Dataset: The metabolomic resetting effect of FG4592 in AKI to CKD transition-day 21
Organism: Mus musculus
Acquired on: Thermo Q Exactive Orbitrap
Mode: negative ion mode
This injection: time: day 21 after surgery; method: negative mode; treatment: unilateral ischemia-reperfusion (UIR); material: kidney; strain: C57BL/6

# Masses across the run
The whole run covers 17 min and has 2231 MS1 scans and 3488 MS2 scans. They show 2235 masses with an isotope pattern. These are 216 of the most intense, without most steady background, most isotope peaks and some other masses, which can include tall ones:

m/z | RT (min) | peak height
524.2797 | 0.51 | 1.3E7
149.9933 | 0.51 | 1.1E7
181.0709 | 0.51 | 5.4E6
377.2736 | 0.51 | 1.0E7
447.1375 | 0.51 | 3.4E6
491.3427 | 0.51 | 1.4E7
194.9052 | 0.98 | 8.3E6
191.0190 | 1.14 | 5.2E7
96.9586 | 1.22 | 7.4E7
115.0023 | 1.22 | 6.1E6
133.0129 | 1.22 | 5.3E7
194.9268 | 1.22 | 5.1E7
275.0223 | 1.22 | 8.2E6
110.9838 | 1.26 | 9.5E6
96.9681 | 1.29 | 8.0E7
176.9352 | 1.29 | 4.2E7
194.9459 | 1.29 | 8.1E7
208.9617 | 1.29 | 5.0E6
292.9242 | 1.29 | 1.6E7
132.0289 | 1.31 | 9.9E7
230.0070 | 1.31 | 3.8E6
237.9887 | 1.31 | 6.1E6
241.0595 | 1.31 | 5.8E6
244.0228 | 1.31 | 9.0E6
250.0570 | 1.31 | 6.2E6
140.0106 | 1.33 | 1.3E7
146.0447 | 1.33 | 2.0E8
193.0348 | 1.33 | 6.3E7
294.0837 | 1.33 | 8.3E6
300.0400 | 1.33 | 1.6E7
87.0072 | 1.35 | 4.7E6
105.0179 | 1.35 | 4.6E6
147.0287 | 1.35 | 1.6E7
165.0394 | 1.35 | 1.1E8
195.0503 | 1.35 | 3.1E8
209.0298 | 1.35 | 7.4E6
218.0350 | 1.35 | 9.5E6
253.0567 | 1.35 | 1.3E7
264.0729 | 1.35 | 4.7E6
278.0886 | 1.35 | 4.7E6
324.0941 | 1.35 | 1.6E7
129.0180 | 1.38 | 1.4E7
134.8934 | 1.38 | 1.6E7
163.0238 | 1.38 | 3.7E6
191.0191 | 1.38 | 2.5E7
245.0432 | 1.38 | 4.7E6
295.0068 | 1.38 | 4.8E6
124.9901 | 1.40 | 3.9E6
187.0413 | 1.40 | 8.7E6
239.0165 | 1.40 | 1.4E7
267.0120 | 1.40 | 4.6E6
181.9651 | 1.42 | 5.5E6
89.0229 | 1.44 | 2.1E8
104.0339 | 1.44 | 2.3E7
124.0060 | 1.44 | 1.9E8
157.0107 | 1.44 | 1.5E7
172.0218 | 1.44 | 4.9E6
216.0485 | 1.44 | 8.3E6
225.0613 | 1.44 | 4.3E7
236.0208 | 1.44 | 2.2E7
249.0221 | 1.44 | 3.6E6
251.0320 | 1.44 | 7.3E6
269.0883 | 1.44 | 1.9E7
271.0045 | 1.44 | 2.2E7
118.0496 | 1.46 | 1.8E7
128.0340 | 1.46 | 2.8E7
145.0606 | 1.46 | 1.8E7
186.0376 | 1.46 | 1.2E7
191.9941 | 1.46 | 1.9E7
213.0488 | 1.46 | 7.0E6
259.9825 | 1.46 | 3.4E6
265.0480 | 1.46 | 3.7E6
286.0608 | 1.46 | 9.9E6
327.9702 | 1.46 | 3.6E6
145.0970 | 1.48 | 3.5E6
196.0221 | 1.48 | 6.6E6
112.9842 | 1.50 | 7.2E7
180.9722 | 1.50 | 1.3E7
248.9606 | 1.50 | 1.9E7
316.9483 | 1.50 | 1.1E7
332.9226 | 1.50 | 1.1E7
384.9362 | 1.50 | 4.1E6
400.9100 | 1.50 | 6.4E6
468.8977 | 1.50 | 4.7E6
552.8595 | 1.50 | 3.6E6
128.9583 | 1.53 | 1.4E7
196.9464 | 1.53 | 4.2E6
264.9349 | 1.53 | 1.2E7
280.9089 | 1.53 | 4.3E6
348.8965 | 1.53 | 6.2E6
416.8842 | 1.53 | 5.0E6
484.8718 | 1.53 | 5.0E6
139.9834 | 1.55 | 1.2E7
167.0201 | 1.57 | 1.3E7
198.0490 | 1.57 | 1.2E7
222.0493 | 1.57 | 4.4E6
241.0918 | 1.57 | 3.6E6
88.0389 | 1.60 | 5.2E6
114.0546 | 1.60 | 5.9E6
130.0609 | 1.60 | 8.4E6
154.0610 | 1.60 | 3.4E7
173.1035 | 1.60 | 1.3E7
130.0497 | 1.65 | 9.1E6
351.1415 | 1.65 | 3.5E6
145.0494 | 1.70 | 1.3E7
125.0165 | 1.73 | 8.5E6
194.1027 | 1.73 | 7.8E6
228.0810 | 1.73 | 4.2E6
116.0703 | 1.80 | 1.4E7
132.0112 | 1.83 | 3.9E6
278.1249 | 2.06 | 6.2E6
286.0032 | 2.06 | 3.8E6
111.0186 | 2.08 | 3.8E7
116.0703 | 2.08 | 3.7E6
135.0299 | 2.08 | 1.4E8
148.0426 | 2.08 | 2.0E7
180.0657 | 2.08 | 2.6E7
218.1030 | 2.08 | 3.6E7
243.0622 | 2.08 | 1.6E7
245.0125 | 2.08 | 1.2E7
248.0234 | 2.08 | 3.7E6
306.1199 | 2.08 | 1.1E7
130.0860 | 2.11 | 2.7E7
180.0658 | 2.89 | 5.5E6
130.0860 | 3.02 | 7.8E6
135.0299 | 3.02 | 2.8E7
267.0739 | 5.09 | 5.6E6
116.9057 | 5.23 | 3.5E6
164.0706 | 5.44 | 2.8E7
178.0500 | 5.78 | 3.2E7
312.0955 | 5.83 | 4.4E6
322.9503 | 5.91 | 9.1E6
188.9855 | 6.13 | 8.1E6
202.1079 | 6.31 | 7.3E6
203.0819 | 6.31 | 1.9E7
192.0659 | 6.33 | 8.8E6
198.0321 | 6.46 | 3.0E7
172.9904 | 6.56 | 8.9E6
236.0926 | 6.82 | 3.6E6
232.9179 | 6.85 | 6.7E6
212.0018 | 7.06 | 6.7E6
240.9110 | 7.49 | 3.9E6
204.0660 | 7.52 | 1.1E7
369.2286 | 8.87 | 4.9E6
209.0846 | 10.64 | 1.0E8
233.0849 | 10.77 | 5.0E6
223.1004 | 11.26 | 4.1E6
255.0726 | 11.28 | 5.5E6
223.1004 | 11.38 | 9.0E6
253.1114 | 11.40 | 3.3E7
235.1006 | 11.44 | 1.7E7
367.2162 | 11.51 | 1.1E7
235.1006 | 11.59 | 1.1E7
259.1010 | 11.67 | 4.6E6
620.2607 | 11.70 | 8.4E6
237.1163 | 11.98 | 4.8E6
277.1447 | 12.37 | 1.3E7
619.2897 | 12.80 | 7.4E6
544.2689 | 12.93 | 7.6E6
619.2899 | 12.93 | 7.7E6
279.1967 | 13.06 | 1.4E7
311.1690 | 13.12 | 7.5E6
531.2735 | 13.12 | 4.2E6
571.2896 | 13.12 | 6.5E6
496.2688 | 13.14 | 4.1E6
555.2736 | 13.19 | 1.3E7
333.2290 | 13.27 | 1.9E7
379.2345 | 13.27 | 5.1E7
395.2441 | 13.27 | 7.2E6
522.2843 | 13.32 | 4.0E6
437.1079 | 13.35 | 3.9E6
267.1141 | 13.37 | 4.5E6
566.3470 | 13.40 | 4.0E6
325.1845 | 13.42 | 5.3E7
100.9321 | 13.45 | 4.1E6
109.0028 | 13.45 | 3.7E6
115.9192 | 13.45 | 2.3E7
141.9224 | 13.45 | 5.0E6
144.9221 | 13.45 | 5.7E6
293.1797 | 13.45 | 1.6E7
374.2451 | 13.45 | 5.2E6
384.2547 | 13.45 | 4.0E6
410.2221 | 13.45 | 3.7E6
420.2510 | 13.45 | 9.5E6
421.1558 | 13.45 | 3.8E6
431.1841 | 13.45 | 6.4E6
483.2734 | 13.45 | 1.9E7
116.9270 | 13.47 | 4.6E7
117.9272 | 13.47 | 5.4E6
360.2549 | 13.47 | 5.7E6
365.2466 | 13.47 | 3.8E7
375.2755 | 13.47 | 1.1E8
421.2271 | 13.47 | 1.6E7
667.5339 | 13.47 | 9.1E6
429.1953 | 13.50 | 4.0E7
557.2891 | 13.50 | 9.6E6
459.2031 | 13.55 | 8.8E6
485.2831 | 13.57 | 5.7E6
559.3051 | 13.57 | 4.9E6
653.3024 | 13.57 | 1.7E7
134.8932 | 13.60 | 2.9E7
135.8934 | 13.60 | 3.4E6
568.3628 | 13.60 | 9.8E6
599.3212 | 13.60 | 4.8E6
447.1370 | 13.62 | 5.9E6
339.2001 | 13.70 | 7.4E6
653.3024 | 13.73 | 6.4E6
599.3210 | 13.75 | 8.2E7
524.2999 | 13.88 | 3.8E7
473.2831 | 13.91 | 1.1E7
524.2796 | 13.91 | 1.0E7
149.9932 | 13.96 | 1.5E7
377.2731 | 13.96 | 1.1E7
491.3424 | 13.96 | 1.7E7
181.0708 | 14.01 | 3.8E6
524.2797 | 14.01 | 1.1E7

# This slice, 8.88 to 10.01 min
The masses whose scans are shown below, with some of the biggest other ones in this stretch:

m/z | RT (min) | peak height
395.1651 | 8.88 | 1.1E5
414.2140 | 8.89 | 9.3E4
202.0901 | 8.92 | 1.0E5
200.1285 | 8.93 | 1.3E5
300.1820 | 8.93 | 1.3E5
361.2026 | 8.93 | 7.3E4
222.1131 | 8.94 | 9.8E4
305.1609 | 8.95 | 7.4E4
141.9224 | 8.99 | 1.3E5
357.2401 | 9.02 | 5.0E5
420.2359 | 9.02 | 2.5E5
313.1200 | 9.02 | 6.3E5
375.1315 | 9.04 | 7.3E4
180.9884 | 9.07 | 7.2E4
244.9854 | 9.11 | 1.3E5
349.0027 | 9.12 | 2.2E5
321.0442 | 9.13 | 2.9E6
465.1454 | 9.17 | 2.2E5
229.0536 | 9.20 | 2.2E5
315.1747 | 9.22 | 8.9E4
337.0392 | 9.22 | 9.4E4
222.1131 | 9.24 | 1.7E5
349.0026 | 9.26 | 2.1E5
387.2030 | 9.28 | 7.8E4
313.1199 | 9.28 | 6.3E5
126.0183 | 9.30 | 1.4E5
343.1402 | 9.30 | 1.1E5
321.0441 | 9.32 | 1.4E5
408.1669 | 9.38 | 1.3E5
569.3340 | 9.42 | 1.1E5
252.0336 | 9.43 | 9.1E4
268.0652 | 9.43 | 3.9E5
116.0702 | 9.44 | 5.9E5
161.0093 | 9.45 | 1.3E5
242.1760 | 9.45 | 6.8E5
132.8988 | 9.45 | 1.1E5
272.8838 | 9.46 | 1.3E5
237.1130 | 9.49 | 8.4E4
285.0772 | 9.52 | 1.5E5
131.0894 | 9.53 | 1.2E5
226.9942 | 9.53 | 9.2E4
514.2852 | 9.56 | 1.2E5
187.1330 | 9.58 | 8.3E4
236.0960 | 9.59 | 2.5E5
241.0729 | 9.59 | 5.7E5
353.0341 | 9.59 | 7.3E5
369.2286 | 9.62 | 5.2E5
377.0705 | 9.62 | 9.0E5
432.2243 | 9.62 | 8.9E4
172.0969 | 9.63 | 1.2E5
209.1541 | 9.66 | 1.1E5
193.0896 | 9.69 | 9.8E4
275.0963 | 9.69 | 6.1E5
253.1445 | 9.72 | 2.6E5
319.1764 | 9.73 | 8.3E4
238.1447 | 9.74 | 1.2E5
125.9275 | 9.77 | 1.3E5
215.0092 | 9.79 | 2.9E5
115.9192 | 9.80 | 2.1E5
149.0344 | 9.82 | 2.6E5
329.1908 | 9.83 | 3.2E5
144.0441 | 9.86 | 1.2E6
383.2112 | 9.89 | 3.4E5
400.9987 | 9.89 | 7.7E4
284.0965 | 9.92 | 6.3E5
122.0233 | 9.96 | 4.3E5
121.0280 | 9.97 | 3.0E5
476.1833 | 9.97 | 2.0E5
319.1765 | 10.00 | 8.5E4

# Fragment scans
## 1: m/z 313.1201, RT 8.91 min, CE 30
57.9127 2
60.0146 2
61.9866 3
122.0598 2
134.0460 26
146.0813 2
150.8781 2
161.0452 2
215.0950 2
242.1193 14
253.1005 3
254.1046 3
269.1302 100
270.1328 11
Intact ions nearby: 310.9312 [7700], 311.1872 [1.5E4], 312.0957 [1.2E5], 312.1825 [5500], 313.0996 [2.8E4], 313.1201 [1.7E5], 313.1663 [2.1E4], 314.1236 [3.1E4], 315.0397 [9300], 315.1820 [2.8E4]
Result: Losses from the precursor: CO2 to 269.1302. Candidate ion formulas, none certain: C14H21N2O4S-, score 0.09. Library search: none.

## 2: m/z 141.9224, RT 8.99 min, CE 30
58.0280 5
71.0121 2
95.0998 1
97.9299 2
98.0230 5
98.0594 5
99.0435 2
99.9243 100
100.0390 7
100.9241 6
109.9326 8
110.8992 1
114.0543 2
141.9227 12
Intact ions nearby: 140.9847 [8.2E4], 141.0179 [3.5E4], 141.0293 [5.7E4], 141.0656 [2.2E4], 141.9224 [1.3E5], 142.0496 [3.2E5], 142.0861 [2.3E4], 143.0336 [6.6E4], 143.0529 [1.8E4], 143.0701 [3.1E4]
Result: Likely inorganic or metal-containing ion. A better scan would help confirm this. Confidence 0.75. The spectrum may be mixed.

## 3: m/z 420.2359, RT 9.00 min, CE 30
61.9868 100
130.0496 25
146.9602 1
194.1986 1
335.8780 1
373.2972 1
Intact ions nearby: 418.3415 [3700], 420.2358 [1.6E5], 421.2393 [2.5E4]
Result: Candidate ion formulas, none certain: C23H34NO6-, score 0.47. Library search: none.

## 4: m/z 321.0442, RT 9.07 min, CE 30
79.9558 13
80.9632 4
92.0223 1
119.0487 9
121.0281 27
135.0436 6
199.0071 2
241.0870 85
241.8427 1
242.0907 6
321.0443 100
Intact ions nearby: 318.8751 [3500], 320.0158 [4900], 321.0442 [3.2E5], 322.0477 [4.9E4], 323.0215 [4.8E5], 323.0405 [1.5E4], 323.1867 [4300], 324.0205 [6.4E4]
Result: C15H13O6S-; most likely C15H14O6S as [M-H]-. No structure assigned. Confidence 0.96.
Fragment ions: 80.9632: HO3S- | 119.0487: C8H7O- | 121.0281: C7H5O2- | 135.0436: C8H7O2- | 241.0870: C15H13O3- loss of SO3 | 321.0443: C15H13O6S- precursor
Possible structures for C15H14O6S [M-H]- (probability): 0.50 O=S(=O)(O)Oc1ccc(C2COc3cc(O)ccc3C2)cc1 | 0.03 O=S(=O)(O)Oc1ccc2c(c1)OCC(c1ccc(O)cc1)C2 (in silico) | 0.47 other

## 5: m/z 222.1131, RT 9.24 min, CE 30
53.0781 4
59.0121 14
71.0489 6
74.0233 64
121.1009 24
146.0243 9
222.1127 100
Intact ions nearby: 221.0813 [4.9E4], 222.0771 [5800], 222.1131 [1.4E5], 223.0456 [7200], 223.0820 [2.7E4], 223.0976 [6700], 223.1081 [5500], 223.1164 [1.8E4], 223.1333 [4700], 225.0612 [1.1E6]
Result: C12H16NO3-; most likely C12H17NO3 as [M-H]-. No structure assigned. Confidence 0.81. Class: Carboxylic acids and derivatives.
Fragment ions: 59.0121: C2H3O2- | 71.0489: C4H7O- | 74.0233: C2H4NO2- | 121.1009: C9H13- | 222.1127: C12H16NO3- precursor

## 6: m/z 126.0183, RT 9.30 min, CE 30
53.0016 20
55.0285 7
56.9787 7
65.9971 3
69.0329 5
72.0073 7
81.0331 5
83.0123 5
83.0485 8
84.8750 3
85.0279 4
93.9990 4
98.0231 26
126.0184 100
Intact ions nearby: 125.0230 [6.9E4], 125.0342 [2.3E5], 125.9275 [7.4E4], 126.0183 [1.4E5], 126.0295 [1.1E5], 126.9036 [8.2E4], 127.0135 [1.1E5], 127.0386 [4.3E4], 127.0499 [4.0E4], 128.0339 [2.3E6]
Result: The ion is C5H4NO3-. Confidence 0.90.
Fragment ions: 53.0016: C3HO- loss of C2H3NO2 | 65.9971: C3NO- loss of C2H4O2 | 72.0073: C2H2NO2- loss of C3H2O | 83.0123: C4H3O2- loss of HNCO | 98.0231: C4H4NO2- loss of CO | 126.0184: C5H4NO3- precursor

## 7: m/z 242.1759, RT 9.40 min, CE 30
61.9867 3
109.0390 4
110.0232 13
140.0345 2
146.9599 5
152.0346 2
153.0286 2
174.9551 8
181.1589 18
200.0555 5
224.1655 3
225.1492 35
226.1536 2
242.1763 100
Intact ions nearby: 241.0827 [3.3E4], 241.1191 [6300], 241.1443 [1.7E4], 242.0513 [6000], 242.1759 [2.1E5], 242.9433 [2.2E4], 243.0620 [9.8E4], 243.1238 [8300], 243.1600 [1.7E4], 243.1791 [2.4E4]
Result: C13H24NO3-; most likely C13H25NO3 as [M-H]-. No structure assigned. Confidence 0.96. Class: Fatty Acyls.
Fragment ions: 110.0232: C5H4NO2- | 181.1589: C12H21O- loss of CH3NO2 | 224.1655: C13H22NO2- loss of H2O | 225.1492: C13H21O3- loss of NH3 | 242.1763: C13H24NO3- precursor
Possible structures for C13H25NO3 [M-H]- (probability): 0.19 13-amino-13-oxotridecanoic acid, NC(=O)CCCCCCCCCCCC(=O)O (in silico) | 0.81 other

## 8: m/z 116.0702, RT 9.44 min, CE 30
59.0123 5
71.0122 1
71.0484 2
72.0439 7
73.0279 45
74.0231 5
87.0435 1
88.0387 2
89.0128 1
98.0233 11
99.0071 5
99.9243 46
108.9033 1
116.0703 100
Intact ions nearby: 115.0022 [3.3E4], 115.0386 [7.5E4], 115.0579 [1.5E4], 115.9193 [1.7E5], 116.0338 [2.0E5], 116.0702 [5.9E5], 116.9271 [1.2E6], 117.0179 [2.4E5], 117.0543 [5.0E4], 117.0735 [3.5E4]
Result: C5H10NO2-; most likely C5H11NO2 as [M-H]-. No structure assigned. Confidence 0.76. Class: Carboxylic acids and derivatives.
Fragment ions: 59.0123: C2H3O2- loss of C3H7N | 71.0484: C4H7O- loss of CH3NO | 72.0439: C3H6NO- loss of C2H4O | 73.0279: C3H5O2- loss of C2H5N | 74.0231: C2H4NO2- loss of C3H6 | 88.0387: C3H6NO2- loss of C2H4 | 116.0703: C5H10NO2- precursor
Possible structures for C5H11NO2 [M-H]- (probability): 0.10 3-amino-2-methylbutanoic acid, CC(N)C(C)C(=O)O | 0.03 2-methyl-3-(methylamino)propanoic acid, CNCC(C)C(=O)O | 0.87 other

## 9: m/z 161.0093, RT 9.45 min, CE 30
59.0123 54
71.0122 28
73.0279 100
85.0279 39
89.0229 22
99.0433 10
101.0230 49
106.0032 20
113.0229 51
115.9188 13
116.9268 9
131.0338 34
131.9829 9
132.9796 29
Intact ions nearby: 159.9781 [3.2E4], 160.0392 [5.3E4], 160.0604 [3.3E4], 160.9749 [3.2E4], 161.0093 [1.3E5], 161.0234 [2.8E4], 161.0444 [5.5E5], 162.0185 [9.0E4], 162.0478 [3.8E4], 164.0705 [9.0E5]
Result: Candidate ion formulas, none certain: C5H5O6-, score 0.63. Assuming C5H5O6-: assigned product ions: 89.0229 C3H5O3-, 73.0279 C3H5O2-, 71.0122 C3H3O2-, 59.0123 C2H3O2-. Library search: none. The spectrum may be mixed.

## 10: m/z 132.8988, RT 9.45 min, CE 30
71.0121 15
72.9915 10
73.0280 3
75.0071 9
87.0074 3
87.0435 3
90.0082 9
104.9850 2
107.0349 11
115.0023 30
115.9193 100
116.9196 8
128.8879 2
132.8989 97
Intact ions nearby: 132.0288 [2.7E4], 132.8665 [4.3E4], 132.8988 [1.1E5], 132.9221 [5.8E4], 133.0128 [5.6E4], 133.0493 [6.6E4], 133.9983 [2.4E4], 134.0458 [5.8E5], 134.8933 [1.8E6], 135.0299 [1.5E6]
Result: Formula: undetermined. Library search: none. The spectrum may be mixed.

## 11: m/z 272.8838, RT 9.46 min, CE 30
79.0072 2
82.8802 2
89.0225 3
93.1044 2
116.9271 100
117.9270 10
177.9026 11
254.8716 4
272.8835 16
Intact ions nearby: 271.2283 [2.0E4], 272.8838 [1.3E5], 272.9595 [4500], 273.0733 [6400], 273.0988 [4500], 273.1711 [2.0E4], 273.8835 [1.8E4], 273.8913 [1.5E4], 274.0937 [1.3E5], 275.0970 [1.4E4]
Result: Likely inorganic or metal-containing ion. Confidence 0.80.

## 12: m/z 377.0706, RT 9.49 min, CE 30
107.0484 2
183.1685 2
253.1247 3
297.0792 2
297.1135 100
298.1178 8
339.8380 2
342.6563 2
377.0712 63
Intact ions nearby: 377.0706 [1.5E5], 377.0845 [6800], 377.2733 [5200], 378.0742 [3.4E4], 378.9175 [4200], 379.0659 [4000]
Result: C18H17O7S-; most likely C18H18O7S as [M-H]-. No structure assigned. Confidence 0.97.
Fragment ions: 297.1135: C18H17O4- loss of SO3
Possible structures for C18H18O7S [M-H]- (probability): 0.39 Enterolactone 3''-sulfate, O=C1OCC(Cc2cccc(OS(=O)(=O)O)c2)C1Cc1cccc(O)c1 | 0.33 Enterolactone 3'-sulfate, O=C1OCC(Cc2cccc(O)c2)C1Cc1cccc(OS(=O)(=O)O)c1 | 0.28 other

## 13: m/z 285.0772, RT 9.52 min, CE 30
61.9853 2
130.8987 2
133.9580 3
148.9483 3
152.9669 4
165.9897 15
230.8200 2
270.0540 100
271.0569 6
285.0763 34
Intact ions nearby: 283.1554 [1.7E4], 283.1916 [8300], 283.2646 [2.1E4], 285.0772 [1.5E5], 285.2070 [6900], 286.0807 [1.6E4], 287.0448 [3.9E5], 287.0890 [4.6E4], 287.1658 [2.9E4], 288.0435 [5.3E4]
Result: Probably not a sample metabolite as such: iron adduct ion, FeC13H20NONa-. Confidence 0.64.

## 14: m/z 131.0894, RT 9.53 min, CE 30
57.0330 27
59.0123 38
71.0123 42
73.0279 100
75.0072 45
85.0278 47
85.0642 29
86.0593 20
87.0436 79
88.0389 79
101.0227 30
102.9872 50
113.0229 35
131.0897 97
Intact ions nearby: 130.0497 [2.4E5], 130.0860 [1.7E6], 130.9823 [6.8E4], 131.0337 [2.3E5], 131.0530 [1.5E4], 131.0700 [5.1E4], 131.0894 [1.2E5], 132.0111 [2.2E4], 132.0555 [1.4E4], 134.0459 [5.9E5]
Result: Formula: undetermined. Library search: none. The spectrum may be mixed.

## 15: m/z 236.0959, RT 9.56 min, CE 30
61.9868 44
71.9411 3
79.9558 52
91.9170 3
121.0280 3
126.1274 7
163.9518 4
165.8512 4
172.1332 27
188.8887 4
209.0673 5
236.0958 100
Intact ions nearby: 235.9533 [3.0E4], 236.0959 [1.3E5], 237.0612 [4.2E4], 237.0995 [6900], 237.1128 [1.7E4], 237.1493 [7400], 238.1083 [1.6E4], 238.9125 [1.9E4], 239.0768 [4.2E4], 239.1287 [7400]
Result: Candidate ion formulas, none certain: C9H18NO4S-, score 0.85. Assuming C9H18NO4S-: fragments: 172.1332 C9H18NO2-, 126.1274 C8H16N-, 121.0280 C7H5O2-. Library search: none.

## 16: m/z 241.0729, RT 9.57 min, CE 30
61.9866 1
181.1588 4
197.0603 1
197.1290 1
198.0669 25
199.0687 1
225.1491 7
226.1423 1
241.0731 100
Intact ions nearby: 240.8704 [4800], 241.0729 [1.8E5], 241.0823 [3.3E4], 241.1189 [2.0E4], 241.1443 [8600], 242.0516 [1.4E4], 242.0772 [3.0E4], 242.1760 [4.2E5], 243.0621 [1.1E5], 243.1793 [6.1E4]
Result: Tentatively lumichrome, Cc1cc2nc3[nH]c(=O)[nH]c(=O)c3nc2cc1C (C12H10N4O2, [M-H]-). Confidence 0.62.
Fragment ions: 198.0669: C11H8N3O- loss of HNCO | 241.0731: C12H9N4O2- precursor
Possible structures for C12H10N4O2 [M-H]- (probability): 0.62 lumichrome, Cc1cc2nc3[nH]c(=O)[nH]c(=O)c3nc2cc1C | 0.38 other

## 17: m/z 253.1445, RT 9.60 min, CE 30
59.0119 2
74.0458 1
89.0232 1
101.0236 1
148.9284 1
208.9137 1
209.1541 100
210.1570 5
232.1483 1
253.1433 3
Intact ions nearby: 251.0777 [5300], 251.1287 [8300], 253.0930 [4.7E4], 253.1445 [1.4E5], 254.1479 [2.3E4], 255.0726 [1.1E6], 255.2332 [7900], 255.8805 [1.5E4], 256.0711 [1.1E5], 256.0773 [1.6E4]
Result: Best ion formula, uncertain: C14H21O4-. Confidence 0.52.
Fragment ions: 209.1541: C13H21O2- loss of CO2 | 253.1433: C14H21O4- precursor
Possible structures for C14H22O4 [M-H]- (probability): 0.15 C=C1C(=O)OC(CCCCCCCC)C1C(=O)O | 0.85 other

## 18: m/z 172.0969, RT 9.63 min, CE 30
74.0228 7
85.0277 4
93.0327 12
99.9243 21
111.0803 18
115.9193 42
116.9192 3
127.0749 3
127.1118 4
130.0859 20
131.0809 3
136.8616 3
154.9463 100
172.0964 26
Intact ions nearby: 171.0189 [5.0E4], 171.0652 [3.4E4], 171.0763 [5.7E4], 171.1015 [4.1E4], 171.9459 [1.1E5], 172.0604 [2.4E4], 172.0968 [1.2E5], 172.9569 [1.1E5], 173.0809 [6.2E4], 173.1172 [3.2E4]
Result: C8H14NO3-; most likely C8H15NO3 as [M-H]-. No structure assigned. Some main peaks are unassigned, so the spectrum may be mixed. The spectrum may be mixed.

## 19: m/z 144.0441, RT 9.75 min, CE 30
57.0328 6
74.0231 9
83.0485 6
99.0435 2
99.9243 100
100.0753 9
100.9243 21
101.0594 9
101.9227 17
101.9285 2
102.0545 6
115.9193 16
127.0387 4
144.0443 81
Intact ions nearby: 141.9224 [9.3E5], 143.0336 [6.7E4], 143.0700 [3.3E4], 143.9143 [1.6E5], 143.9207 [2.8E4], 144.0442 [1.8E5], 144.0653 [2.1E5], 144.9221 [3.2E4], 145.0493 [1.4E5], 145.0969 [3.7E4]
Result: Formula: undetermined. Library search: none. The spectrum may be mixed.

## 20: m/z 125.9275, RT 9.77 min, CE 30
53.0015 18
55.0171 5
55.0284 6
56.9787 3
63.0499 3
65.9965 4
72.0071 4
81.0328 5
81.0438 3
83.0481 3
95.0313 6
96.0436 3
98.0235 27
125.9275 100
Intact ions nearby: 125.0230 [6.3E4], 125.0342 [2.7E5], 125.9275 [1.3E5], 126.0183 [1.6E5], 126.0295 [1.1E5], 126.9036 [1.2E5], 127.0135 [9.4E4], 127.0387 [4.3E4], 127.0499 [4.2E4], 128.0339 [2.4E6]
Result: Formula: undetermined. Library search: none. The spectrum may be mixed.

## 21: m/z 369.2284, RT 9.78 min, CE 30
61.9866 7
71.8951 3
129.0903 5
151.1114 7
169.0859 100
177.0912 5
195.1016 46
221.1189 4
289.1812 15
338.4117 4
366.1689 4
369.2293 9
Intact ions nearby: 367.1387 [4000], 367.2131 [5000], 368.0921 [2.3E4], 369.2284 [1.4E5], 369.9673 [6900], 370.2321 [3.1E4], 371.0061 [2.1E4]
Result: [M-H]-, C20H34O6, CCCCCC(O)C=CC1OC(O)CC(O)C1CC=CCCCC(=O)O, TXB2 [level 2].
Fragment ions: 151.1114: C10H15O- | 169.0859: C9H13O3- | 177.0912: C11H13O2- | 195.1016: C11H15O3- | 289.1812: C18H25O3-

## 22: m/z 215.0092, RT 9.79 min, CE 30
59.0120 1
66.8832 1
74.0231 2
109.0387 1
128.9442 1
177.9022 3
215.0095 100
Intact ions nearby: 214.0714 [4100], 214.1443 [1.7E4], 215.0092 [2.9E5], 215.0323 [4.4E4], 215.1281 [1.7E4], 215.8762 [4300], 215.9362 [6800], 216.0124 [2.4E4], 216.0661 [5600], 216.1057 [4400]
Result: Likely inorganic or metal-containing ion. A better scan would help confirm this. Confidence 0.78.

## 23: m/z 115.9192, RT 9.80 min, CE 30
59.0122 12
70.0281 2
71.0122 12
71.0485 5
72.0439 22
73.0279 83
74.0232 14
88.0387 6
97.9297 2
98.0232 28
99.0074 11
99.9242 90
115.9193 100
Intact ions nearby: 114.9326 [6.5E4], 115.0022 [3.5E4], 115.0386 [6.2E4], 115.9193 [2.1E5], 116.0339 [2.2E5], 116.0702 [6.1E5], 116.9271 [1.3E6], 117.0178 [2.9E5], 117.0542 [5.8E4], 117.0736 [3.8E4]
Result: Formula: undetermined. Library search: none. The spectrum may be mixed.

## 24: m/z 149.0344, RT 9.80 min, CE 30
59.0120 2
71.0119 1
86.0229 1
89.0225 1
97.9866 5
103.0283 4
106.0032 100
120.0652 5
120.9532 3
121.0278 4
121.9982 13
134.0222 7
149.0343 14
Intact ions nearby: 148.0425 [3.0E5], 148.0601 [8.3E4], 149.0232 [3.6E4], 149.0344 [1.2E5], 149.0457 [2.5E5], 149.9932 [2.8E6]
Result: Candidate ion formulas, none certain: C7H5N2O2-, score 0.92. Top candidate: [M-H]- of C7H6N2O2. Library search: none. The spectrum may be mixed.

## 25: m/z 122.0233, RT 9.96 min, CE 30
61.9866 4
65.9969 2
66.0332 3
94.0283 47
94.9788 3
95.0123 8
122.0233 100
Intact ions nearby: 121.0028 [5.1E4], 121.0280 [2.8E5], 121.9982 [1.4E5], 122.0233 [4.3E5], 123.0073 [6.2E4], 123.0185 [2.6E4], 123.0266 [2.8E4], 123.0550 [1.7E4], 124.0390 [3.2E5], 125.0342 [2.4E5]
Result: C6H4NO2-; most likely C6H5NO2 as [M-H]-. No structure assigned. Confidence 0.89.
Fragment ions: 66.0332: C4H4N- loss of C2O2 | 94.0283: C5H4NO- loss of CO | 95.0123: C5H3O2- loss of HCN | 122.0233: C6H4NO2- precursor

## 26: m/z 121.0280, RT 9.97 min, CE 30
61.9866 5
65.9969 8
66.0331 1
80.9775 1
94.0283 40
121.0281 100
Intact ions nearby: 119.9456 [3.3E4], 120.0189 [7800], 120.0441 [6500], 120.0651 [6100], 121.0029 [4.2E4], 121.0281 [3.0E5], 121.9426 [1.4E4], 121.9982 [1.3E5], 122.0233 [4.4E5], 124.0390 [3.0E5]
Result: Best ion formula, uncertain: C7H5O2-.

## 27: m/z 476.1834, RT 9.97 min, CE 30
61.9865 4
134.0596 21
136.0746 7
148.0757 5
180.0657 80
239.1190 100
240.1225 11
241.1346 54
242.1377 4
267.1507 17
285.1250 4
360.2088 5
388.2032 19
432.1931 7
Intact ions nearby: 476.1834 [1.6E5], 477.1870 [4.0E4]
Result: Candidate ion formulas, none certain: C24H31NO7P-, score 0.47. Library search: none.

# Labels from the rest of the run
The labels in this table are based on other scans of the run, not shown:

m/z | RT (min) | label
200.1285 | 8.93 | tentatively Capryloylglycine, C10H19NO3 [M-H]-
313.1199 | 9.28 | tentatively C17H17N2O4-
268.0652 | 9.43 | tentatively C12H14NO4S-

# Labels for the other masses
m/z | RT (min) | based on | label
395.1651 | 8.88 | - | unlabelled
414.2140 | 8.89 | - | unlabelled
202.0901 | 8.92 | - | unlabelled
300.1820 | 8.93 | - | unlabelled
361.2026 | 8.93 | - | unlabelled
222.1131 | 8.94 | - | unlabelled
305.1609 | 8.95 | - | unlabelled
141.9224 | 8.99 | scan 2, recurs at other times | probably an inorganic or metal-containing ion (perhaps background, or a peak's tail)
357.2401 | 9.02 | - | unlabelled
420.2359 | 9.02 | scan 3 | unlabelled
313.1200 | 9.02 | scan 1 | unlabelled
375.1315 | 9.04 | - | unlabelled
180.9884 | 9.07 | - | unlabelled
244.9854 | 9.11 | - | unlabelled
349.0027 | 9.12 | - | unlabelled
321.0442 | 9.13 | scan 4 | probably C15H14O6S [M-H]-
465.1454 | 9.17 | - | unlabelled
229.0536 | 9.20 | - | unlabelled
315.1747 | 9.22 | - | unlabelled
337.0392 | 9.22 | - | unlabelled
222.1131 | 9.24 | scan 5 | probably C12H17NO3 [M-H]-
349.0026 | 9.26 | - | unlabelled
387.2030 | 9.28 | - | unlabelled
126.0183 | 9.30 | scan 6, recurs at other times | C5H4NO3- (perhaps background, or a peak's tail)
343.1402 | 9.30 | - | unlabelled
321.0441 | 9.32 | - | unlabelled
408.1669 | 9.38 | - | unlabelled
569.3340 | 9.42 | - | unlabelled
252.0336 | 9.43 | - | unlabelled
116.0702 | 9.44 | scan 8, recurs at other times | probably C5H11NO2 [M-H]- (perhaps background, or a peak's tail)
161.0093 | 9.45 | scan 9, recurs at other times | unlabelled (perhaps background, or a peak's tail)
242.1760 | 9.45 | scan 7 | probably C13H25NO3 [M-H]-
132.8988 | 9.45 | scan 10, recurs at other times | unlabelled (perhaps background, or a peak's tail)
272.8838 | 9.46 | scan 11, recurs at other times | probably an inorganic or metal-containing ion (perhaps background, or a peak's tail)
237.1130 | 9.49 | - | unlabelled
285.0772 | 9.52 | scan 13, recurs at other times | probably an iron adduct ion (perhaps background, or a peak's tail)
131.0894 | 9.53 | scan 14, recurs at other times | unlabelled (perhaps background, or a peak's tail)
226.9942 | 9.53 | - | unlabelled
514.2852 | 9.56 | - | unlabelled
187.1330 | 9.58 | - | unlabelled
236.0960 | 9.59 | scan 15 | unlabelled
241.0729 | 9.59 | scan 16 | tentatively lumichrome, C12H10N4O2 [M-H]-
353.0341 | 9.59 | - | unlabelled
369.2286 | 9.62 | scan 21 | putatively TXB2, C20H34O6 [M-H]-
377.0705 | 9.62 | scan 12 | probably C18H18O7S [M-H]-
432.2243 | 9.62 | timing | probably [M+NO3]- of the molecule that gives 369.2286 (putatively TXB2)
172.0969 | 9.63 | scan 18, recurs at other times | probably C8H15NO3 [M-H]- (the spectrum may be mixed) (perhaps background, or a peak's tail)
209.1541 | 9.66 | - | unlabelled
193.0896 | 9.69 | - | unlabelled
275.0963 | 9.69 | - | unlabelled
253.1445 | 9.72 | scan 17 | tentatively C14H21O4-
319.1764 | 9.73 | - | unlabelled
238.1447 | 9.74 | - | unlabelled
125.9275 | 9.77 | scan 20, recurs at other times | unlabelled (perhaps background, or a peak's tail)
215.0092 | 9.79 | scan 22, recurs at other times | probably an inorganic or metal-containing ion (perhaps background, or a peak's tail)
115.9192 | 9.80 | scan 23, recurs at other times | unlabelled (perhaps background, or a peak's tail)
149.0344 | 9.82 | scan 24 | unlabelled
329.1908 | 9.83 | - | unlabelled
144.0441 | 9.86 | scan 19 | unlabelled
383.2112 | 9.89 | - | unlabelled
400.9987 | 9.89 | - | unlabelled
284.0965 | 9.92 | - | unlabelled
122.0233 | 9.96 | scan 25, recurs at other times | probably C6H5NO2 [M-H]- (perhaps background, or a peak's tail)
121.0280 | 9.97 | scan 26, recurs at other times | tentatively C7H5O2- (perhaps background, or a peak's tail)
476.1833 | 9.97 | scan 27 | unlabelled
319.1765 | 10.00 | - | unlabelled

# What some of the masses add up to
- At 9.62 min, 2 masses probably come from one molecule, putatively TXB2 (C20H34O6): 369.2286 [M-H]- and 432.2243 [M+NO3]-.